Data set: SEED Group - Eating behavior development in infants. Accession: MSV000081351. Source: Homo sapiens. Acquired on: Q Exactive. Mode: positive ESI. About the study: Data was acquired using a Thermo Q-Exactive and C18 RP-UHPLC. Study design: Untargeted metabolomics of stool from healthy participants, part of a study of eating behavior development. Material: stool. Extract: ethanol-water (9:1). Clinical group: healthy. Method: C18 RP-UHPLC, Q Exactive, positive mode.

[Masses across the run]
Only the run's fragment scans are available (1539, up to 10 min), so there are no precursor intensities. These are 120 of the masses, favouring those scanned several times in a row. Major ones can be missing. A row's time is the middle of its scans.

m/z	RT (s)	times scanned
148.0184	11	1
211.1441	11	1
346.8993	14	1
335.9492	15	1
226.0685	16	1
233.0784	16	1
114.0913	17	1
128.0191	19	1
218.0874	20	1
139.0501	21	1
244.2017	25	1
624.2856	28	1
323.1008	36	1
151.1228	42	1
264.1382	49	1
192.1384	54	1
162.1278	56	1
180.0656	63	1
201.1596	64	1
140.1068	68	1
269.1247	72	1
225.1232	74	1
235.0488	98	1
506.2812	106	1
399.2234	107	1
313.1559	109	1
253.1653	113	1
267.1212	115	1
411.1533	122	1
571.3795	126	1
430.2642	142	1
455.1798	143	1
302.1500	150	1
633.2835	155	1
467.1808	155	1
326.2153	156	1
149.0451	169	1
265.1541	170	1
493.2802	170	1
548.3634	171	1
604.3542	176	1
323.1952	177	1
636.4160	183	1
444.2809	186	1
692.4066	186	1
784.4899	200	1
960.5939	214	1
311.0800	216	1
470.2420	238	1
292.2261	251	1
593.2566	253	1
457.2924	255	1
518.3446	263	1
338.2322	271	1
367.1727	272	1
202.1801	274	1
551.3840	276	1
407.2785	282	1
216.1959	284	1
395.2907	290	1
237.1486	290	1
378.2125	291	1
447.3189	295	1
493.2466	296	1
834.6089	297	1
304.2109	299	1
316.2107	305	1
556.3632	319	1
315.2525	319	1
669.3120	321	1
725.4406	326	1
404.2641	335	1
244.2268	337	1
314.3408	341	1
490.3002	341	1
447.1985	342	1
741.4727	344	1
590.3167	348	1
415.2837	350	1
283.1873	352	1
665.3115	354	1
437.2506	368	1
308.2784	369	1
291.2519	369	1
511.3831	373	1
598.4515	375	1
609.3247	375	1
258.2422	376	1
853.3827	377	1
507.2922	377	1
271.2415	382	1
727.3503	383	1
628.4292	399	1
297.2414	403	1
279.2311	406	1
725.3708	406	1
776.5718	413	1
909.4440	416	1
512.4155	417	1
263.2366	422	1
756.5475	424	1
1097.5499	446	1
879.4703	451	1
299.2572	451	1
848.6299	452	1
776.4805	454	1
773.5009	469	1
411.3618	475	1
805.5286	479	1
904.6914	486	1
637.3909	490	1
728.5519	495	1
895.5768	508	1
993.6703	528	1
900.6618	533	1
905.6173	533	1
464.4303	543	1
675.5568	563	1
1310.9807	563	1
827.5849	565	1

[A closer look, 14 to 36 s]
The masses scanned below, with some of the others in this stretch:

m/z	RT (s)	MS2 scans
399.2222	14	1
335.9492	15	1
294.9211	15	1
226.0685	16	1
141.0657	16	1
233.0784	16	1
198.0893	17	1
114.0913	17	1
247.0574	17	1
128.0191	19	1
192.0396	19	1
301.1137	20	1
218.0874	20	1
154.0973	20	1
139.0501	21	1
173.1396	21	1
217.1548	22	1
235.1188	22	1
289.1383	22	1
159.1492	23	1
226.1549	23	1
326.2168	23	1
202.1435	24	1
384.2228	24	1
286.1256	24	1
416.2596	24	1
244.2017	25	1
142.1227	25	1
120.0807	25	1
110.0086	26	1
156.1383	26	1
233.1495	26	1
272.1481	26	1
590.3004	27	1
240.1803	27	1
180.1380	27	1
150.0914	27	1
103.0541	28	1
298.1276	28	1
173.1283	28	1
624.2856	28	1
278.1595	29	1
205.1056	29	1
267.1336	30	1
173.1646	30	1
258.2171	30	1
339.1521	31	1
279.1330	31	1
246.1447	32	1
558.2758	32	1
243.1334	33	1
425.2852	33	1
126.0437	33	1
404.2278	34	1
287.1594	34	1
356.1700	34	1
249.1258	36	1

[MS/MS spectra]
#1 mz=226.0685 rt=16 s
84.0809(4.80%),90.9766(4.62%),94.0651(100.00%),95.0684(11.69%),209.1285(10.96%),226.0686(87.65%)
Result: Ion formula C8H13NNaO5+; adduct and structure open. Another ion of the same compound would help confirm this. (p = 0.96).
Peaks: 226.0686: precursor | 94.0651: C6H8N+ | 84.0809: C5H10N+

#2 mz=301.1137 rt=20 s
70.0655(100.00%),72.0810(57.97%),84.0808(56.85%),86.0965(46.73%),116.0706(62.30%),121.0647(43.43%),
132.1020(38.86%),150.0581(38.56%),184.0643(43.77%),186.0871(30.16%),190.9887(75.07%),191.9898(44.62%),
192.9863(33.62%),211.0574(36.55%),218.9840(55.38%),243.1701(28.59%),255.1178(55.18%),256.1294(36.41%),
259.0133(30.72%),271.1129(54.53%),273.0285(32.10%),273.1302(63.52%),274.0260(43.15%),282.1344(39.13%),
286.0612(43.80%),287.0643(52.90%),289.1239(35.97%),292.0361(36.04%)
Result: Fragments with one fitting formula: 132.1020 C6H14NO2+, 116.0706 C5H10NO2+, 86.0965 C5H12N+, 84.0808 C5H10N+, 72.0810 C4H10N+, 70.0655 C4H8N+. Possible markers: 86.0965 (leucine or isoleucine immonium), 84.0808 (lysine or pipecolate immonium), 70.0655 (proline immonium). Formula: undetermined. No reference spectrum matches.

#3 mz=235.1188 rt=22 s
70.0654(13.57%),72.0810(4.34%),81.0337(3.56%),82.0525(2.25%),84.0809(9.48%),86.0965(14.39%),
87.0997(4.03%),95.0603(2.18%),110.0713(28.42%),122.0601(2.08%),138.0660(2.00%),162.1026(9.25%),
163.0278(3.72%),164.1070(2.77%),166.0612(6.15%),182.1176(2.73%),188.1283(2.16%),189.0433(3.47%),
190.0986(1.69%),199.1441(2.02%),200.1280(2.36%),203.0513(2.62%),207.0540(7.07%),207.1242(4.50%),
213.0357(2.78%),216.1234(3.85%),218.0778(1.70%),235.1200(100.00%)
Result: Likely Cyclo(his-pro), O=C1C(Cc2cnc[nH]2)N=C(O)C2CCCN12 (C11H14N4O2, [M+H]+). (p = 0.72).
Chance of each structure for C11H14N4O2 [M+H]+: Cyclo(his-pro), O=C1C(Cc2cnc[nH]2)N=C(O)C2CCCN12 72% | none of these 28%
Peaks: 235.1200: precursor | 207.1242: C10H15N4O+ loss of CO | 166.0612: C7H8N3O2+ loss of C4H7N | 162.1026: C9H12N3+ loss of C2H3NO2 | 138.0660: C6H8N3O+ loss of C5H7NO | 122.0601: C7H8NO+ | 110.0713: C5H8N3+ histidine immonium | 95.0603: C5H7N2+ | 86.0965: C5H12N+ | 84.0809: C5H10N+ | 81.0337: C5H5O+ | 72.0810: C4H10N+ | 70.0654: C4H8N+ pyrrolinium (proline/pyrrolidine immonium)

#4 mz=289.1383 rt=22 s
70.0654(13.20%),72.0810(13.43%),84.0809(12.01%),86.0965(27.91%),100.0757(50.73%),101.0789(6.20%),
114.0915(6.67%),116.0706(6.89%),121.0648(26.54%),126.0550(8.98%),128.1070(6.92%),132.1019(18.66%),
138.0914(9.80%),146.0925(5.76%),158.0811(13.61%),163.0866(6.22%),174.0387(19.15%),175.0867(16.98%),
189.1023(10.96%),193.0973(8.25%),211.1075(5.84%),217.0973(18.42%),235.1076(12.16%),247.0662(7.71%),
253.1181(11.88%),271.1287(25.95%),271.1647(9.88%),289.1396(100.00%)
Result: Likely formula C12H20N2O6 ([M+H]+, ion C12H21N2O6+). (p = 0.85). Class: Diazines. This scan alone may not settle the call.
Chance of each structure for C12H20N2O6 [M+H]+: 4-[6-(2,3,4-trihydroxybutyl)pyrazin-2-yl]butane-1,2,3-triol, OCC(O)C(O)Cc1cncc(CC(O)C(O)CO)n1 7% | 4-[5-(2,3,4-trihydroxybutyl)pyrazin-2-yl]butane-1,2,3-triol, OCC(O)C(O)Cc1cnc(CC(O)C(O)CO)cn1 (in silico) 4% | 1-[5-(3,4-dihydroxybutyl)pyrazin-2-yl]butane-1,2,3,4-tetrol, OCC(O)CCc1cnc(C(O)C(O)C(O)CO)cn1 4% | none of these 85%
Peaks: 289.1396: precursor | 271.1287: C12H19N2O5+ loss of H2O | 253.1181: C12H17N2O4+ loss of 2 H2O | 235.1076: C12H15N2O3+ loss of 3 H2O | 217.0973: C12H13N2O2+ | 211.1075: C10H15N2O3+ loss of C2H6O3 | 193.0973: C10H13N2O2+ | 189.1023: C11H13N2O+ | 175.0867: C10H11N2O+ | 174.0387: C6H8NO5+ | 163.0866: C9H11N2O+ | 158.0811: C7H12NO3+ | 138.0914: C8H12NO+ | 132.1019: C6H14NO2+ | 128.1070: C7H14NO+ | 126.0550: C6H8NO2+ | 121.0648: C8H9O+ | 116.0706: C5H10NO2+ | 114.0915: C6H12NO+ | 100.0757: C5H10NO+ | 86.0965: C5H12N+ | 84.0809: C5H10N+ | 72.0810: C4H10N+ | 70.0654: C4H8N+

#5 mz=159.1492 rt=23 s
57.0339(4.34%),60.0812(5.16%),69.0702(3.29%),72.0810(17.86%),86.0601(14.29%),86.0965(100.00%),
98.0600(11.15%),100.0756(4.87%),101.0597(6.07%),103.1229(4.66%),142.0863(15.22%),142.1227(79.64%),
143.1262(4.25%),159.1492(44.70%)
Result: [M+H]+, C8H18N2O, CCC(=O)NCCCCCN, C3:0 Cadaverine [level 2] The isomer putrescine-C4:0 (CCCC(=O)NCCCCN) fits about as well.
Peaks: 159.1492: precursor | 142.1227: C8H16NO+ loss of NH3 | 103.1229: C5H15N2+ loss of C3H4O | 100.0756: C5H10NO+ loss of C3H9N | 86.0965: C5H12N+ loss of C3H7NO | 86.0601: C4H8NO+ loss of C4H11N | 72.0810: C4H10N+ loss of C4H9NO | 69.0702: C5H9+ loss of C3H10N2O | 57.0339: C3H5O+

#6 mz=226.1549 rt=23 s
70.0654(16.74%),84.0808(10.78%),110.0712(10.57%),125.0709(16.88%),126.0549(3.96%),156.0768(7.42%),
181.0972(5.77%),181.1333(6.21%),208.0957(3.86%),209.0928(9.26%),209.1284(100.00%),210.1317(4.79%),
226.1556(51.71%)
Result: Ion formula C11H20N3O2+; adduct and structure open. (p = 0.95). Class: Carboxylic acids and derivatives.
Peaks: 226.1556: precursor | 209.1284: C11H17N2O2+ loss of NH3 | 181.1333: C10H17N2O+ loss of CH3NO | 181.0972: C9H13N2O2+ loss of C2H7N | 156.0768: C6H10N3O2+ loss of C5H10 | 125.0709: C6H9N2O+ | 110.0712: C5H8N3+ | 84.0808: C5H10N+ | 70.0654: C4H8N+

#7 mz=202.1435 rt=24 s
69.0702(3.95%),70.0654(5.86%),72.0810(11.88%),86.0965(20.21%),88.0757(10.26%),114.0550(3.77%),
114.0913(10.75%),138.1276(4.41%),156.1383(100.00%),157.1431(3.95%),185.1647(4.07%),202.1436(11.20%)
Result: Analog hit: 2-methyl-2-(piperidin-1-yl)propanoic acid | CC(C)(C(=O)O)N1CCCCC1 | [M+H]+ | delta +30.0106 | +CH2O. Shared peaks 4, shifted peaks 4. That gives C10H19NO3 ([M+H]+). The scaffold is a hypothesis.
Peaks: 202.1436: precursor | 156.1383: C9H18NO+ loss of CH2O2 | 114.0913: C6H12NO+ loss of C4H8O2 | 88.0757: C4H10NO+ | 86.0965: C5H12N+ | 70.0654: C4H8N+ | 69.0702: C5H9+

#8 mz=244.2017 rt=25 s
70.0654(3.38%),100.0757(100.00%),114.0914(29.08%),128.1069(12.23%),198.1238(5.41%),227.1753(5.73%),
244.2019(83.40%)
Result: Likely formula C12H25N3O2 ([M+H]+, ion C12H26N3O2+). (p = 0.98). Class: Carboxylic acids and derivatives.
Chance of each structure for C12H25N3O2 [M+H]+: CCC(=O)NCCCCNCCCNC(C)=O (in silico) 17% | CCC(=O)NCCCNCCCCNC(C)=O (in silico) 4% | none of these 79%
Peaks: 244.2019: precursor | 227.1753: C12H23N2O2+ loss of NH3 | 128.1069: C7H14NO+ | 114.0914: C6H12NO+ | 100.0757: C5H10NO+

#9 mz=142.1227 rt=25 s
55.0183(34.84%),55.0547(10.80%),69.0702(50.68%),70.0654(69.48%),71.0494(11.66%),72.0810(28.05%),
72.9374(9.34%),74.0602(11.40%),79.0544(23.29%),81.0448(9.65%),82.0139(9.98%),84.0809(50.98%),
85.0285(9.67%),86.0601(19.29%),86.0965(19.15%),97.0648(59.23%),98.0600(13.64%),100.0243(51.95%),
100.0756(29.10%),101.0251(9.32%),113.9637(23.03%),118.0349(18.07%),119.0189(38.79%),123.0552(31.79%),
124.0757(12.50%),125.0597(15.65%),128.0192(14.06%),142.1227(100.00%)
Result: Comes out with scan 5, and the two masses fit one molecule, C8H18N2O, as [M+H]+ there and [M+H-NH3]+ here. So this ion is probably C8H16NO+.
Peaks: 142.1227: precursor | 100.0756: C5H10NO+ loss of C3H6 | 98.0600: C5H8NO+ loss of C3H8 | 97.0648: C6H9O+ loss of C2H7N | 86.0965: C5H12N+ loss of C3H4O | 86.0601: C4H8NO+ loss of C4H8 | 84.0809: C5H10N+ loss of C3H6O | 79.0544: C6H7+ | 74.0602: C3H8NO+ loss of C5H8 | 72.0810: C4H10N+ loss of C4H6O | 71.0494: C4H7O+ loss of C4H9N | 70.0654: C4H8N+ loss of C4H8O | 69.0702: C5H9+ loss of C3H7NO | 55.0547: C4H7+ loss of C4H9NO | 55.0183: C3H3O+ loss of C5H13N

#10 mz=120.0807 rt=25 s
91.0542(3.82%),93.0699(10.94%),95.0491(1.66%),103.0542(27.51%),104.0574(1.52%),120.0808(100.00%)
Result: Ion formula C8H10N+; adduct and structure open. (p = 1.00).
Peaks: 120.0808: precursor | 103.0542: C8H7+ loss of NH3 | 93.0699: C7H9+ loss of HCN | 91.0542: C7H7+ loss of CH3N

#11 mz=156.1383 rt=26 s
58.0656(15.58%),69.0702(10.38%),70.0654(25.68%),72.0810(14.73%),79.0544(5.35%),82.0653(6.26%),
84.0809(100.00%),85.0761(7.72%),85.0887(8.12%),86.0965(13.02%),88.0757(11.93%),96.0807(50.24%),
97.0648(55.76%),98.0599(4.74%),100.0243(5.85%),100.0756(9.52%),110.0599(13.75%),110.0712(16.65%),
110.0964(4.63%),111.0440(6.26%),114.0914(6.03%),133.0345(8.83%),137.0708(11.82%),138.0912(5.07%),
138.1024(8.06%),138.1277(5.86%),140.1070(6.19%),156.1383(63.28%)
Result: Ion formula C9H18NO+; adduct and structure open. (p = 0.99).
Peaks: 156.1383: precursor | 140.1070: C8H14NO+ loss of CH4 | 138.1277: C9H16N+ loss of H2O | 114.0914: C6H12NO+ loss of C3H6 | 110.0964: C7H12N+ loss of C2H6O | 100.0756: C5H10NO+ loss of C4H8 | 98.0599: C5H8NO+ loss of C4H10 | 97.0648: C6H9O+ loss of C3H9N | 96.0807: C6H10N+ loss of C3H8O | 88.0757: C4H10NO+ loss of C5H8 | 86.0965: C5H12N+ loss of C4H6O | 84.0809: C5H10N+ loss of C4H8O | 82.0653: C5H8N+ loss of C4H10O | 79.0544: C6H7+ | 72.0810: C4H10N+ loss of C5H8O | 70.0654: C4H8N+ loss of C5H10O | 69.0702: C5H9+ loss of C4H9NO | 58.0656: C3H8N+ loss of C6H10O

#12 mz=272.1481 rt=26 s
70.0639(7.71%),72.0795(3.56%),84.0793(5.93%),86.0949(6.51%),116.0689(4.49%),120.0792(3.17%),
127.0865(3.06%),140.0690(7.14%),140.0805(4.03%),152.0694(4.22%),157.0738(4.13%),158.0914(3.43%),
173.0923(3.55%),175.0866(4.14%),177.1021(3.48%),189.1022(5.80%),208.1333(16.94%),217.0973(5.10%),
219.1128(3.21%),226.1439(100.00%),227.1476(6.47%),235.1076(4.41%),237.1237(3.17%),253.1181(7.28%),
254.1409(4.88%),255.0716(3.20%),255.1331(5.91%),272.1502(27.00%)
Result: Ion formula probably C13H22NO5+. This scan alone may not settle the call. (p = 0.82).
Peaks: 272.1502: precursor | 226.1439: C12H20NO3+ loss of CH2O2 | 208.1333: C12H18NO2+ loss of CH2O2 + H2O

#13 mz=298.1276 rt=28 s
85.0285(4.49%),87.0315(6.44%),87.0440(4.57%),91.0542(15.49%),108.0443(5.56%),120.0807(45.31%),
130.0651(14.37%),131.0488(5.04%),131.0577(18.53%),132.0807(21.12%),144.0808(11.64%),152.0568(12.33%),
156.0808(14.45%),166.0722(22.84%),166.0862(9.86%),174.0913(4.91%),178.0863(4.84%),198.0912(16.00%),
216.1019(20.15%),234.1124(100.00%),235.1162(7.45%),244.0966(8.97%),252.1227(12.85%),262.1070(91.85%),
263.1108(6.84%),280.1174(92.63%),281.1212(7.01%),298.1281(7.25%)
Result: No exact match. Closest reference: a known compound, O=CC(NC(Cc1ccccc1)C(=O)O)C(O)C(O)C(O)CO ([M+H]+ 328.1391), shifted by -30.0106 (-CH2O). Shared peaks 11, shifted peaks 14. So [M+H]+ of C14H19NO6. The formula is firmer than the structure.
Peaks: 298.1281: precursor | 280.1174: C14H18NO5+ loss of H2O | 262.1070: C14H16NO4+ loss of 2 H2O | 252.1227: C13H18NO4+ loss of CH2O2 | 244.0966: C14H14NO3+ loss of 3 H2O | 234.1124: C13H16NO3+ loss of CH2O2 + H2O | 216.1019: C13H14NO2+ | 198.0912: C13H12NO+ | 178.0863: C10H12NO2+ | 174.0913: C11H12NO+ | 166.0862: C9H12NO2+ | 156.0808: C11H10N+ | 144.0808: C10H10N+ | 132.0807: C9H10N+ | 131.0488: C9H7O+ | 130.0651: C9H8N+ | 120.0807: C8H10N+ | 91.0542: C7H7+ | 87.0440: C4H7O2+ | 85.0285: C4H5O2+

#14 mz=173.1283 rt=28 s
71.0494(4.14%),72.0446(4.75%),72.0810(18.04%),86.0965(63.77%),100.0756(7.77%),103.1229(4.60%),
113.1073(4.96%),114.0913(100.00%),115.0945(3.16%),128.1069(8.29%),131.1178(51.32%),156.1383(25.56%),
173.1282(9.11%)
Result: C8H16N2O2, seen as [M+H]+. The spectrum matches N-(4-acetamidobutyl)acetamide, C(C)(=O)NCCCCNC(C)=O (MSI level 2).
Peaks: 173.1282: precursor | 131.1178: C6H15N2O+ loss of C2H2O | 128.1069: C7H14NO+ loss of CH3NO | 114.0913: C6H12NO+ loss of C2H5NO | 113.1073: C6H13N2+ loss of C2H4O2 | 103.1229: C5H15N2+ loss of C3H2O2 | 100.0756: C5H10NO+ loss of C3H7NO | 86.0965: C5H12N+ loss of C3H5NO2 | 72.0810: C4H10N+ | 72.0446: C3H6NO+ | 71.0494: C4H7O+

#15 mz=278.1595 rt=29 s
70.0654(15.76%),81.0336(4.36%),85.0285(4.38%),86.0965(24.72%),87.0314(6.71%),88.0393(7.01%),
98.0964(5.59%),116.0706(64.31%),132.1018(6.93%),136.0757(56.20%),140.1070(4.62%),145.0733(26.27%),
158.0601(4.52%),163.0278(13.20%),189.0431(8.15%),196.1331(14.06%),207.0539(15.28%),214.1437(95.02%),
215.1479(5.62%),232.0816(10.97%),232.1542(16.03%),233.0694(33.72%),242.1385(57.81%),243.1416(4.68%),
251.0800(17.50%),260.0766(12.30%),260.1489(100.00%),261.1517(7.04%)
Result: Likely formula C12H23NO6 ([M+H]+, ion C12H24NO6+). (p = 0.97).
Peaks: 260.1489: C12H22NO5+ loss of H2O | 242.1385: C12H20NO4+ loss of 2 H2O | 232.1542: C11H22NO4+ loss of CH2O2 | 214.1437: C11H20NO3+ loss of CH2O2 + H2O | 196.1331: C11H18NO2+ | 140.1070: C8H14NO+ | 136.0757: C8H10NO+ | 132.1018: C6H14NO2+ | 116.0706: C5H10NO2+ | 98.0964: C6H12N+ | 88.0393: C3H6NO2+ | 86.0965: C5H12N+ | 85.0285: C4H5O2+ | 81.0336: C5H5O+ | 70.0654: C4H8N+

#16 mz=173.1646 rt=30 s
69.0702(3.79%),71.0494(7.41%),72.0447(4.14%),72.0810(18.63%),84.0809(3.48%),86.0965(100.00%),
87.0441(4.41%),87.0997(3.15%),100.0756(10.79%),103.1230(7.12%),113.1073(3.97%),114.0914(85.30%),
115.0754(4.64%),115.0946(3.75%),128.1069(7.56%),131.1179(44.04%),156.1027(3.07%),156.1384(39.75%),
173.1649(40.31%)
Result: Likely formula C9H20N2O ([M+H]+, ion C9H21N2O+). (p = 1.00). Class: Carboximidic acids and derivatives.
Chance of each structure for C9H20N2O [M+H]+: N-(5-aminopentyl)butanamide, CCCC(=O)NCCCCCN (in silico) 10% | N-(5-aminopentyl)-2-methylpropanamide, CC(C)C(=O)NCCCCCN 9% | none of these 81%
Peaks: 173.1649: precursor | 156.1384: C9H18NO+ loss of NH3 | 131.1179: C6H15N2O+ loss of C3H6 | 128.1069: C7H14NO+ loss of C2H7N | 114.0914: C6H12NO+ loss of C3H9N | 103.1230: C5H15N2+ loss of C4H6O | 100.0756: C5H10NO+ loss of C4H11N | 86.0965: C5H12N+ loss of C4H9NO | 72.0810: C4H10N+ | 72.0447: C3H6NO+ | 71.0494: C4H7O+

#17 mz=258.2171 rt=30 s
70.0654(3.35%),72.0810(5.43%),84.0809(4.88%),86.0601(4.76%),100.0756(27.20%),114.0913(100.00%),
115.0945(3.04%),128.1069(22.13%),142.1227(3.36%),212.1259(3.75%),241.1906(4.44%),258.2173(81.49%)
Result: Level 3: related to the [M+H]+ ion of a known compound, CCCC(=O)NCCCCNCCCN, with +C2H2O (+42.0106 Da). (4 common, 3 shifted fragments) Formula C13H27N3O2, [M+H]+. The scaffold is a hypothesis.
Peaks: 258.2173: precursor | 241.1906: C13H25N2O2+ loss of NH3 | 142.1227: C8H16NO+ | 128.1069: C7H14NO+ | 114.0913: C6H12NO+ | 100.0756: C5H10NO+ | 84.0809: C5H10N+ | 72.0810: C4H10N+ | 70.0654: C4H8N+

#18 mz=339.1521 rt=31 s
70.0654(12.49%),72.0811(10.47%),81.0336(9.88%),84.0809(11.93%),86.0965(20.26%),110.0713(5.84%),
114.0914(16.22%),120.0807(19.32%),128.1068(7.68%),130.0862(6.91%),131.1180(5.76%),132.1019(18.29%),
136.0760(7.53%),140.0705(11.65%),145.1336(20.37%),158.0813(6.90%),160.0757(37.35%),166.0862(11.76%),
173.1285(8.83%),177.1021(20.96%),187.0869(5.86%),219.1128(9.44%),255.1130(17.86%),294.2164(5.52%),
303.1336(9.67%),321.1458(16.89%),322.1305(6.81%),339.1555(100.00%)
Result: Fragments with one fitting formula: 173.1285 C8H17N2O2+, 158.0813 C7H12NO3+, 145.1336 C7H17N2O+, 140.0705 C7H10NO2+, 136.0760 C8H10NO+, 132.1019 C6H14NO2+, 131.1180 C6H15N2O+, 130.0862 C6H12NO2+, 128.1068 C7H14NO+, 120.0807 C8H10N+, 114.0914 C6H12NO+, 110.0713 C5H8N3+, 86.0965 C5H12N+, 84.0809 C5H10N+, 81.0336 C5H5O+, 72.0811 C4H10N+, 70.0654 C4H8N+. Possible markers: 136.0760 (tyrosine immonium), 120.0807 (phenylalanine immonium), 110.0713 (histidine immonium). Formula: undetermined. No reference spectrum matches.

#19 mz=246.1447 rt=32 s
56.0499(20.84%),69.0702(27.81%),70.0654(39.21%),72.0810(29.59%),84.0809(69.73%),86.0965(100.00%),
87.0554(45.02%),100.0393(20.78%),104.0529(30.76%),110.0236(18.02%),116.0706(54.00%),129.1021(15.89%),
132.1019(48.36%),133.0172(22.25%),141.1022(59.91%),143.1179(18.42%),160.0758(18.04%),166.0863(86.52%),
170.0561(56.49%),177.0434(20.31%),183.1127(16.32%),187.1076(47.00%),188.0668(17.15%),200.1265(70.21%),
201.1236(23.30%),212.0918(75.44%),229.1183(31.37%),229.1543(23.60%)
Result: Likely formula C10H19N3O4 ([M+H]+, ion C10H20N3O4+). (p = 0.92). Class: Carboxylic acids and derivatives.
Peaks: 229.1183: C10H17N2O4+ loss of NH3 | 201.1236: C9H17N2O3+ loss of CH3NO | 188.0668: C6H10N3O4+ loss of C4H10 | 187.1076: C8H15N2O3+ loss of C2H5NO | 183.1127: C9H15N2O2+ loss of CH5NO2 | 166.0863: C9H12NO2+ | 143.1179: C7H15N2O+ | 141.1022: C7H13N2O+ | 132.1019: C6H14NO2+ | 129.1021: C6H13N2O+ | 116.0706: C5H10NO2+ | 110.0236: C5H4NO2+ | 100.0393: C4H6NO2+ | 87.0554: C3H7N2O+ | 86.0965: C5H12N+ | 84.0809: C5H10N+ | 72.0810: C4H10N+ | 70.0654: C4H8N+ | 69.0702: C5H9+ | 56.0499: C3H6N+

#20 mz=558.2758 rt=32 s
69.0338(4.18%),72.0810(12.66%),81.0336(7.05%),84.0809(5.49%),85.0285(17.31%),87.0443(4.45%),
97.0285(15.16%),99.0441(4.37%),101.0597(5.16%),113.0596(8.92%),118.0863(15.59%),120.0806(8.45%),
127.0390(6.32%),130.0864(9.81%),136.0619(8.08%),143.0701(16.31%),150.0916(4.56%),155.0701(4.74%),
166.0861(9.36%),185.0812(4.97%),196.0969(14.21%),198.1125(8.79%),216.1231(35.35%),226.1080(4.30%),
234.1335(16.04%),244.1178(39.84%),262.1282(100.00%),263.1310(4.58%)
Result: Ion formula C23H44NO14+; adduct and structure open. (p = 0.92).
Peaks: 262.1282: C11H20NO6+ | 244.1178: C11H18NO5+ | 234.1335: C10H20NO5+ | 226.1080: C11H16NO4+ | 216.1231: C10H18NO4+ | 198.1125: C10H16NO3+ | 196.0969: C10H14NO3+ | 185.0812: C9H13O4+ | 166.0861: C9H12NO2+ | 155.0701: C8H11O3+ | 150.0916: C9H12NO+ | 143.0701: C7H11O3+ | 130.0864: C6H12NO2+ | 127.0390: C6H7O3+ | 120.0806: C8H10N+ | 118.0863: C5H12NO2+ | 113.0596: C6H9O2+ | 101.0597: C5H9O2+ | 99.0441: C5H7O2+ | 97.0285: C5H5O2+ | 87.0443: C4H7O2+ | 85.0285: C4H5O2+ | 84.0809: C5H10N+ | 81.0336: C5H5O+ | 72.0810: C4H10N+ | 69.0338: C4H5O+

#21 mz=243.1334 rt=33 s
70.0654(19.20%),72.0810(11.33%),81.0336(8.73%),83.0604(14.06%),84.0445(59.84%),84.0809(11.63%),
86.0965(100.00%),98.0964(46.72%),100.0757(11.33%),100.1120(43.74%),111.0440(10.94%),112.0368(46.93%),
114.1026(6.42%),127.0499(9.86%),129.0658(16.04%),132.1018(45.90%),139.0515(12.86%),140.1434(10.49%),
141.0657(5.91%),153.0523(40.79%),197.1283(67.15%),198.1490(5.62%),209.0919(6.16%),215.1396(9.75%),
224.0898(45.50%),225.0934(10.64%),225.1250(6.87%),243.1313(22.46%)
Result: Likely formula C11H18N2O4 ([M+H]+, ion C11H19N2O4+). (p = 0.82).
Chance of each structure for C11H18N2O4 [M+H]+: Pyroglutamylleucine, CC(C)CC(NC(=O)C1CCC(=O)N1)C(=O)O 6% | CC(C)CC1NC(=O)C(CCC(=O)O)NC1=O 5% | 3-(5-butan-2-yl-3,6-dioxopiperazin-2-yl)propanoic acid, CCC(C)C1NC(=O)C(CCC(=O)O)NC1=O 3% | none of these 86%
Peaks: 243.1313: precursor | 215.1396: C10H19N2O3+ loss of CO | 209.0919: C10H13N2O3+ | 197.1283: C10H17N2O2+ loss of CH2O2 | 141.0657: C6H9N2O2+ | 140.1434: C9H18N+ | 132.1018: C6H14NO2+ | 129.0658: C5H9N2O2+ | 127.0499: C5H7N2O2+ | 111.0440: C6H7O2+ | 100.1120: C6H14N+ | 100.0757: C5H10NO+ | 98.0964: C6H12N+ | 86.0965: C5H12N+ | 84.0809: C5H10N+ | 84.0445: C4H6NO+ | 83.0604: C4H7N2+ | 81.0336: C5H5O+ | 72.0810: C4H10N+ | 70.0654: C4H8N+

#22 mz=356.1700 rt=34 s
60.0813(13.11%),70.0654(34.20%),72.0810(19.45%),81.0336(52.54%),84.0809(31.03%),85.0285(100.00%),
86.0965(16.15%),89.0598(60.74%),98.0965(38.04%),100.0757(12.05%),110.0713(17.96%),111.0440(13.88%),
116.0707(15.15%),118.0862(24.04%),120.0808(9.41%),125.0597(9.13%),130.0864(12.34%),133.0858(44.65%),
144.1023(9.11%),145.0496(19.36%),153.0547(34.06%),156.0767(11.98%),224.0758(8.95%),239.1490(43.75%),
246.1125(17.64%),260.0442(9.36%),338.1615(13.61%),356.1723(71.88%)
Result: Ion formula probably C17H26NO7+. (p = 0.89).
Peaks: 356.1723: precursor | 246.1125: C14H16NO3+ | 224.0758: C7H14NO7+ | 153.0547: C8H9O3+ | 145.0496: C6H9O4+ | 144.1023: C7H14NO2+ | 130.0864: C6H12NO2+ | 125.0597: C7H9O2+ | 120.0808: C8H10N+ | 118.0862: C5H12NO2+ | 116.0707: C5H10NO2+ | 111.0440: C6H7O2+ | 100.0757: C5H10NO+ | 98.0965: C6H12N+ | 89.0598: C4H9O2+ | 86.0965: C5H12N+ | 85.0285: C4H5O2+ | 84.0809: C5H10N+ | 81.0336: C5H5O+ | 72.0810: C4H10N+ | 70.0654: C4H8N+ | 60.0813: C3H10N+

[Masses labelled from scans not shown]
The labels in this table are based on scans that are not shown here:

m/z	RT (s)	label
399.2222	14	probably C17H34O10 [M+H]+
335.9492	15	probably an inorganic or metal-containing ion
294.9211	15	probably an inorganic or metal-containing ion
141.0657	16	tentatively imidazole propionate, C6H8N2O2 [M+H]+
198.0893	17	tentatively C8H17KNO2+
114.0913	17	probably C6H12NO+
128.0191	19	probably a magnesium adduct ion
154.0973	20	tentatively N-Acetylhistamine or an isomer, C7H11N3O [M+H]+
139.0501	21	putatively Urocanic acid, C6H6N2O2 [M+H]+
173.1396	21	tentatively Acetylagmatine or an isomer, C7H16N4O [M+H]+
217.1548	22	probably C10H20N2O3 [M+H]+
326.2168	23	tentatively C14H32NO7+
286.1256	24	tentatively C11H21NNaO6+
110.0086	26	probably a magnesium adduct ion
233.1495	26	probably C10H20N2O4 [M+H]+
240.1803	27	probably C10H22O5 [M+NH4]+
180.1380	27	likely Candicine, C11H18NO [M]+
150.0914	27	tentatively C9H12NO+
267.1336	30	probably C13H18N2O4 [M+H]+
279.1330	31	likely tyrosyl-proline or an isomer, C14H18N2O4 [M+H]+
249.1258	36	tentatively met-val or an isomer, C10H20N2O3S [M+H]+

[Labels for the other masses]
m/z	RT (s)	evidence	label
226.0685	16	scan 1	probably C8H13NNaO5+
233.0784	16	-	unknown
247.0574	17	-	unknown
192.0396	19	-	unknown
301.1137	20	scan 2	unknown
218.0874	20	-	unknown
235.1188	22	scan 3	likely Cyclo(his-pro), C11H14N4O2 [M+H]+
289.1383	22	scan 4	probably C12H20N2O6 [M+H]+
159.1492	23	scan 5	putatively C3:0 Cadaverine or an isomer, C8H18N2O [M+H]+
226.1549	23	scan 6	C11H20N3O2+
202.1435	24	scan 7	probably C10H19NO3 [M+H]+
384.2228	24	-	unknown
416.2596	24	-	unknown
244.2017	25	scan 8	probably C12H25N3O2 [M+H]+
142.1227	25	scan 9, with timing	probably [M+H-NH3]+ of the molecule that gives 159.1492 (putatively C3:0 Cadaverine or an isomer)
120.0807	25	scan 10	C8H10N+
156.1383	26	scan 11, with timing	probably [M+H-NH3]+ of the molecule that gives 173.1646 (C9H20N2O)
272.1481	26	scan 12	tentatively C13H22NO5+
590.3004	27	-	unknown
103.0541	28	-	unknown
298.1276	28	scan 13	probably C14H19NO6 [M+H]+
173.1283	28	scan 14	putatively N-(4-acetamidobutyl)acetamide, C8H16N2O2 [M+H]+
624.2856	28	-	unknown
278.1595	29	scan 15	probably C12H23NO6 [M+H]+
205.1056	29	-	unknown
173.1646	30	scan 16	probably C9H20N2O [M+H]+
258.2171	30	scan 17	probably C13H27N3O2 [M+H]+
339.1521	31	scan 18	unknown
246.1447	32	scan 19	probably C10H19N3O4 [M+H]+
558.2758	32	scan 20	C23H44NO14+
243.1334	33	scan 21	probably C11H18N2O4 [M+H]+
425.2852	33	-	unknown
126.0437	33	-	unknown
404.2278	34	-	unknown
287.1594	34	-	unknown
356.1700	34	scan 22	tentatively C17H26NO7+

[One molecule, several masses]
- At 23 s, 2 masses probably come from one molecule, putatively C3:0 Cadaverine or an isomer (C8H18N2O): 159.1492 [M+H]+ and 142.1227 [M+H-NH3]+.
- At 30 s, 2 masses probably come from one molecule, C9H20N2O: 173.1646 [M+H]+ and 156.1383 [M+H-NH3]+.